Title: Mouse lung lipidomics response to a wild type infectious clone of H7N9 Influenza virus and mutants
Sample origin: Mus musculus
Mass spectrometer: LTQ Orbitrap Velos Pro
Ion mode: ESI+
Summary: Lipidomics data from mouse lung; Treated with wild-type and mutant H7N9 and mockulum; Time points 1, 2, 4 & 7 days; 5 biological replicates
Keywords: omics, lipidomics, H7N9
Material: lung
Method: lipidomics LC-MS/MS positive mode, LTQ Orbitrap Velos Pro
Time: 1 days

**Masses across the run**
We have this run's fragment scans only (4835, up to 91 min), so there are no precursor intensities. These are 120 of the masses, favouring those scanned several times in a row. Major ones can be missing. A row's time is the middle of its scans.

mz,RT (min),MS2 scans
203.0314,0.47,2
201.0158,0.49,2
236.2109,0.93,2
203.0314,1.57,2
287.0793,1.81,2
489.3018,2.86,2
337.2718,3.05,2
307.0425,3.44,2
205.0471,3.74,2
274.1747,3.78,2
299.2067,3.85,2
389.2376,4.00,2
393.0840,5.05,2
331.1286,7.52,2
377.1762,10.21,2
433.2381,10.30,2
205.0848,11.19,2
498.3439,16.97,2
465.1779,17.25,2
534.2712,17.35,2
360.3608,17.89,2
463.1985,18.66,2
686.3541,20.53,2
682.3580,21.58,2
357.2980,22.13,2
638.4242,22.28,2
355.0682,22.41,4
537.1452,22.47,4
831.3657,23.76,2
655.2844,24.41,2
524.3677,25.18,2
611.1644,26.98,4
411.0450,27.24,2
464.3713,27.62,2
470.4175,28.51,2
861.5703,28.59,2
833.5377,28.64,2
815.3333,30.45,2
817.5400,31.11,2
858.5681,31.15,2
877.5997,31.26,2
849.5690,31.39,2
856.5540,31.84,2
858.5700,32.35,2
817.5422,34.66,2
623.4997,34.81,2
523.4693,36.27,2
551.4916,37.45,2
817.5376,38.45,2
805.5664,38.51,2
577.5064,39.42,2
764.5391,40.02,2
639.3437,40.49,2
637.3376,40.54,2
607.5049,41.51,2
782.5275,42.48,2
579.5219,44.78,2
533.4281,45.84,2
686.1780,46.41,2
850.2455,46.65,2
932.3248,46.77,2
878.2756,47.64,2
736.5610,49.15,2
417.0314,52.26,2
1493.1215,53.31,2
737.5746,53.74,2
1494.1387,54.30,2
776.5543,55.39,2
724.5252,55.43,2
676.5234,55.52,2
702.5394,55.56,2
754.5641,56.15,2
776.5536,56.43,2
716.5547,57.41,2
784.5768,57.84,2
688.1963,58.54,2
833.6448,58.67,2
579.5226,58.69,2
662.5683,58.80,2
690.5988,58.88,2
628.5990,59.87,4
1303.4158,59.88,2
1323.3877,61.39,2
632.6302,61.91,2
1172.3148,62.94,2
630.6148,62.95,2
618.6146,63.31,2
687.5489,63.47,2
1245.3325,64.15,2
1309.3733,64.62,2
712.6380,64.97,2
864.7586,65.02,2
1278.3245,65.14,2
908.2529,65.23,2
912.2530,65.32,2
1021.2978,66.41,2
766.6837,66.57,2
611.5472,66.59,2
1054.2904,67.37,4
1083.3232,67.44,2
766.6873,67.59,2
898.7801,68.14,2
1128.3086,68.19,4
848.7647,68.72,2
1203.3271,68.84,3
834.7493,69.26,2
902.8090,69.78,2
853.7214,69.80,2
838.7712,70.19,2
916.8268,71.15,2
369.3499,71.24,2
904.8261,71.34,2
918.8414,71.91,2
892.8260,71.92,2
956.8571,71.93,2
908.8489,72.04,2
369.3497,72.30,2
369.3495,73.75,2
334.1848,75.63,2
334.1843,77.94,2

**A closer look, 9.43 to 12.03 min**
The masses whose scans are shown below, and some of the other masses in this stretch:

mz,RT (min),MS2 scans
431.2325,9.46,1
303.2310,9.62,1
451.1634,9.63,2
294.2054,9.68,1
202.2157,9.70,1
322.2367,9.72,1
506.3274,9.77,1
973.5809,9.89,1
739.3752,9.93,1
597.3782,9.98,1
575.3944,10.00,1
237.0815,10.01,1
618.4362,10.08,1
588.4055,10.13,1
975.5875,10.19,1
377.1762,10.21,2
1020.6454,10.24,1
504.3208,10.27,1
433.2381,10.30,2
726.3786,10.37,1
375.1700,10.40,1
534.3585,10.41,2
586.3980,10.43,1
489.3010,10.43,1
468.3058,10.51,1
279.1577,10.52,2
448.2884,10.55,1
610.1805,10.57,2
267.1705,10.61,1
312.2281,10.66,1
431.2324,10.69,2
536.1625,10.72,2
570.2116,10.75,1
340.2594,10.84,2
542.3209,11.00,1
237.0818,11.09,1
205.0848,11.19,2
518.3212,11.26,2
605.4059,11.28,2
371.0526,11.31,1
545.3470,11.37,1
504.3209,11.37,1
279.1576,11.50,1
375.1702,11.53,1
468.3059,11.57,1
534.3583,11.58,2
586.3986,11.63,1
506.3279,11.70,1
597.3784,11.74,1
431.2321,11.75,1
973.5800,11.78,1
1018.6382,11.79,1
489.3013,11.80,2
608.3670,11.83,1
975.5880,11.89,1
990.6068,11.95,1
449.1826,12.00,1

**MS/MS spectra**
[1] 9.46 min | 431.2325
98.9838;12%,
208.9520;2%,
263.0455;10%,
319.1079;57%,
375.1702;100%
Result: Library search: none. Candidate ion formulas, none certain: C25H36O4P+, score 0.21. Neutral losses: C4H8 to 375.1702.

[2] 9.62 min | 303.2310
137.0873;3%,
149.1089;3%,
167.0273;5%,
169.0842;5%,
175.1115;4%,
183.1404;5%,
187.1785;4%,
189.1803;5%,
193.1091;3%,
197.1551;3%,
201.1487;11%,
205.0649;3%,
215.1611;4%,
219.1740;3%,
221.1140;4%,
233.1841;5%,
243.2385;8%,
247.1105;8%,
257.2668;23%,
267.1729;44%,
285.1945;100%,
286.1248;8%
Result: Tentative composition C20H31O2+. This scan alone may not settle the call. Some main peaks are unassigned, so the spectrum may be mixed.

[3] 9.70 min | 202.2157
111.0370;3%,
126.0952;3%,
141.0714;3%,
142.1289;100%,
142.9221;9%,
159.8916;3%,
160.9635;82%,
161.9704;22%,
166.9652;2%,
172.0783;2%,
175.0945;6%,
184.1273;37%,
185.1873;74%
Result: Tentative composition C12H28NO+. Some main peaks are unassigned, so the spectrum may be mixed.

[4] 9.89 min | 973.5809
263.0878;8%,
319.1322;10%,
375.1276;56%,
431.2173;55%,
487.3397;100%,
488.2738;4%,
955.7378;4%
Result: Tentative composition C58H87O8P2+. This ion alone may not settle the call. Confidence 0.64.
Peak assignments:
487.3397 C30H47O5+
319.1322 C21H19O3+

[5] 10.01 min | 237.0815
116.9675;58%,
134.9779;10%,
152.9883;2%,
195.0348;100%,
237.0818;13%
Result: Likely inorganic or metal-containing ion. Confidence 0.93.

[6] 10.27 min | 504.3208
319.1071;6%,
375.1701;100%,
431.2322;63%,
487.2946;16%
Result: Tentative composition C29H47NO4P+. Confidence 0.59.
Chance of each structure for C29H43O4P [M+NH4]+:
46% CC(C)(C)c1cc2c(c(C(C)(C)C)c1)OP(=O)(O)Oc1c(cc(C(C)(C)C)cc1C(C)(C)C)C2
54% something else
Peak assignments:
487.2946 C29H44O4P+ loss of NH3
431.2322 C25H36O4P+ loss of C4H11N
375.1701 C21H28O4P+
319.1071 C17H20O4P+

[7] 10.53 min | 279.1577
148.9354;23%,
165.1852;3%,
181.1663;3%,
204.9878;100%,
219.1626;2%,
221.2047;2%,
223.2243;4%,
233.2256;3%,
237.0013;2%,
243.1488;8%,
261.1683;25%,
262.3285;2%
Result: The ion is C16H23O4+. This scan alone may not settle the call. Some main peaks are unassigned, so the spectrum may be mixed.

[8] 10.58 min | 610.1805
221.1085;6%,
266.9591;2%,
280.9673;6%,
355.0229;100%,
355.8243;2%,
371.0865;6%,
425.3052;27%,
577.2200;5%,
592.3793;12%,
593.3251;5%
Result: Likely siloxane background ion. This scan alone may not settle the call. Confidence 0.93.

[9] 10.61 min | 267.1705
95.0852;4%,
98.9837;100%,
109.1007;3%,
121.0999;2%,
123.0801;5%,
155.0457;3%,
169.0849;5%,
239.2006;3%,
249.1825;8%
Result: [M+H]+ of C12H27O4P; probably Tributyl phosphate, CCCCOP(=O)(OCCCC)OCCCC or a near isomer. Confidence 0.75. Class: Organic phosphoric acids and derivatives.
Chance of each structure for C12H27O4P [M+H]+:
45% Tributyl phosphate, CCCCOP(=O)(OCCCC)OCCCC
55% something else
Peak assignments:
123.0801 C8H11O+
98.9837 H4O4P+

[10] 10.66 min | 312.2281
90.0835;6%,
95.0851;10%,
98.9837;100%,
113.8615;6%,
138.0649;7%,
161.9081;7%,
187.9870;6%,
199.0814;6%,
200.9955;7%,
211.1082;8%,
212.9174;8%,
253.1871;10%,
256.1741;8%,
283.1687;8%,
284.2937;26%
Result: Tentative composition C14H35NO4P+. Confidence 0.70. Class: Organic phosphoric acids and derivatives. This scan alone may not settle the call.
Peak assignments:
211.1082 C8H20O4P+
98.9837 H4O4P+
95.0851 C7H11+

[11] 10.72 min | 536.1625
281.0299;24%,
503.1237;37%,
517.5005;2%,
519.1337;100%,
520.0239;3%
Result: Likely siloxane background ion. This scan alone may not settle the call. Confidence 0.93.

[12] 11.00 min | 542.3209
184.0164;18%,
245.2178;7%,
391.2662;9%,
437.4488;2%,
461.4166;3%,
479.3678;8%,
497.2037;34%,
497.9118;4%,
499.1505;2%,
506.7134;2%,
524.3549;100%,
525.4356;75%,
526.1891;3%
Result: The ion is C28H49NO7P+. This scan alone may not settle the call. Some main peaks are unassigned, so the spectrum may be mixed.

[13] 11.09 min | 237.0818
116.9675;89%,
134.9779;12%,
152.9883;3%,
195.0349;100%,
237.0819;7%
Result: Likely inorganic or metal-containing ion. Confidence 0.93.

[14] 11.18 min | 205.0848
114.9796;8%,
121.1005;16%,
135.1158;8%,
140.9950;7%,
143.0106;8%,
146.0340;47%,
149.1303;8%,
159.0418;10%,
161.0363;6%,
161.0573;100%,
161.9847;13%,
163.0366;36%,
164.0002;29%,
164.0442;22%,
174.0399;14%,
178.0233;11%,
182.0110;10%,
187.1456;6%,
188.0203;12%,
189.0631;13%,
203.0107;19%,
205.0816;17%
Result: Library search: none. Formula: undetermined. Small ions: 121.1005 C9H13+.

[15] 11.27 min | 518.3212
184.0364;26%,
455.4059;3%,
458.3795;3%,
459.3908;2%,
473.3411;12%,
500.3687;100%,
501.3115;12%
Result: The ion is C26H49NO7P+. This scan alone may not settle the call. Some main peaks are unassigned, so the spectrum may be mixed.

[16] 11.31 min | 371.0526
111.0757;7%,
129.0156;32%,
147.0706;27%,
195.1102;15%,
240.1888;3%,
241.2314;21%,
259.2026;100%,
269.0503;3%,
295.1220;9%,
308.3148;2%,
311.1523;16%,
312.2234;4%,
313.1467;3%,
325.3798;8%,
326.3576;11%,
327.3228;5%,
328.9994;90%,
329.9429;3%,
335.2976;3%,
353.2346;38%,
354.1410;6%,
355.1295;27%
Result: Likely metal adduct ion. This scan alone may not settle the call. Confidence 0.72.

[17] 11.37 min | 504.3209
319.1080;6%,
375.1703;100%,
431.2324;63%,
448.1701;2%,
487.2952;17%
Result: Tentative composition C29H47NO4P+. Confidence 0.59.
Chance of each structure for C29H43O4P [M+NH4]+:
46% CC(C)(C)c1cc2c(c(C(C)(C)C)c1)OP(=O)(O)Oc1c(cc(C(C)(C)C)cc1C(C)(C)C)C2
54% something else
Peak assignments:
487.2952 C29H44O4P+ loss of NH3
431.2324 C25H36O4P+ loss of C4H11N
375.1703 C21H28O4P+
319.1080 C17H20O4P+

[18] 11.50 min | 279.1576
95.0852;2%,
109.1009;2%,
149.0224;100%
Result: C16H23O4+; most likely C16H22O4 as [M+H]+. No structure assigned. Confidence 0.99. Class: Benzene and substituted derivatives.
Peak assignments:
149.0224 C8H5O3+

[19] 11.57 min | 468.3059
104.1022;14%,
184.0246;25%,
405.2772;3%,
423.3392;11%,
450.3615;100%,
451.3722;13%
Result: Tentative composition C22H47NO7P+. This scan alone may not settle the call. Some main peaks are unassigned, so the spectrum may be mixed.

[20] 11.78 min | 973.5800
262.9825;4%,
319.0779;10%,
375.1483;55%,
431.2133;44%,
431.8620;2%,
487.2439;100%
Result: Tentative composition C58H87O8P2+. This ion alone may not settle the call. Confidence 0.66.

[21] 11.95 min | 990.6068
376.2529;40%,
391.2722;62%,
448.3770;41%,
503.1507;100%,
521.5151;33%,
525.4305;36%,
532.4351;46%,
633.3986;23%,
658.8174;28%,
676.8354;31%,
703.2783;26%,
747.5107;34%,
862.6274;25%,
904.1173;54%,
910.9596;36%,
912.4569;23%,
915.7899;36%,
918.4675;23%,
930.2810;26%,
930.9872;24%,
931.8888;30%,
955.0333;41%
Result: Tentative composition C58H90NO8P2+. This ion alone may not settle the call. Some main peaks are unassigned, so the spectrum may be mixed.

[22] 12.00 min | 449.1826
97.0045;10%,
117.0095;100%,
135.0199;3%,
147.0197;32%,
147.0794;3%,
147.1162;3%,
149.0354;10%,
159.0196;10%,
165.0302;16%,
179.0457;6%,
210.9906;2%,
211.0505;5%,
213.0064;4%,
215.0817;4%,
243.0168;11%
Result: Tentative composition C20H35O7P2+. Confidence 0.58.
Peak assignments:
243.0168 C6H13O6P2+
213.0064 C5H11O5P2+
211.0505 C10H12O3P+
179.0457 C6H12O4P+
165.0302 C5H10O4P+
159.0196 C6H8O3P+
149.0354 C5H10O3P+
147.0197 C5H8O3P+
97.0045 CH6O3P+

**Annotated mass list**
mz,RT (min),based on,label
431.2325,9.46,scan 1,unknown
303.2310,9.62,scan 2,tentatively C20H31O2+ (the spectrum may be mixed)
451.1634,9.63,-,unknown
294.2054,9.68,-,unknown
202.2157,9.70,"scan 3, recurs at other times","tentatively C12H28NO+ (the spectrum may be mixed) (perhaps background, or a peak's tail)"
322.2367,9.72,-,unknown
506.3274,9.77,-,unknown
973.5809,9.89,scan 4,tentatively C58H87O8P2+
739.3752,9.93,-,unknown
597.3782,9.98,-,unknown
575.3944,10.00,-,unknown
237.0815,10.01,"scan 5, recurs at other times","probably an inorganic or metal-containing ion (perhaps background, or a peak's tail)"
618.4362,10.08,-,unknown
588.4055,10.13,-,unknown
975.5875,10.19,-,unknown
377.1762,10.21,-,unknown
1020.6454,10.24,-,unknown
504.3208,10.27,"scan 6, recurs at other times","tentatively C29H47NO4P+ (perhaps background, or a peak's tail)"
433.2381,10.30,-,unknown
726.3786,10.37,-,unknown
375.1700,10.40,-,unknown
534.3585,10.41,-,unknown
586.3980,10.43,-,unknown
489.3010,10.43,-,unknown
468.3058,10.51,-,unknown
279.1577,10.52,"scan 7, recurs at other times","probably C16H23O4+ (the spectrum may be mixed) (perhaps background, or a peak's tail)"
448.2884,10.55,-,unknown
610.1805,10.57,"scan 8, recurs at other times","probably a siloxane background ion (perhaps background, or a peak's tail)"
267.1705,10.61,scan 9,"likely Tributyl phosphate or an isomer, C12H27O4P [M+H]+, usually a lab contaminant"
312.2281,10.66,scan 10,tentatively C14H35NO4P+
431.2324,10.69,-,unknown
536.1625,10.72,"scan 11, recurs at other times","probably a siloxane background ion (perhaps background, or a peak's tail)"
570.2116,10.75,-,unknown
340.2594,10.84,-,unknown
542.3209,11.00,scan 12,probably C28H49NO7P+ (the spectrum may be mixed)
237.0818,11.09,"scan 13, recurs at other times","probably an inorganic or metal-containing ion (perhaps background, or a peak's tail)"
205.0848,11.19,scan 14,unknown
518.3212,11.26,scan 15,probably C26H49NO7P+ (the spectrum may be mixed)
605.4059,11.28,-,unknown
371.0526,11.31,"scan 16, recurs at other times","probably a metal adduct ion (perhaps background, or a peak's tail)"
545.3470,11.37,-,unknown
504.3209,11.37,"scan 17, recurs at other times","tentatively C29H47NO4P+ (perhaps background, or a peak's tail)"
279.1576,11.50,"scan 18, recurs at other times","probably C16H22O4 [M+H]+ (perhaps background, or a peak's tail)"
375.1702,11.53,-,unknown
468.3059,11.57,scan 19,tentatively C22H47NO7P+ (the spectrum may be mixed)
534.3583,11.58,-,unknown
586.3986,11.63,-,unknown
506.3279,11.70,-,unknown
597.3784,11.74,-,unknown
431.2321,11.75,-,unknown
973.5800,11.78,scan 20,tentatively C58H87O8P2+
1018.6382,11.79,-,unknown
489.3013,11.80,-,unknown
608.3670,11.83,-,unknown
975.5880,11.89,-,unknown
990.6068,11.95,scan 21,tentatively C58H90NO8P2+ (the spectrum may be mixed)
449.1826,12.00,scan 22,tentatively C20H35O7P2+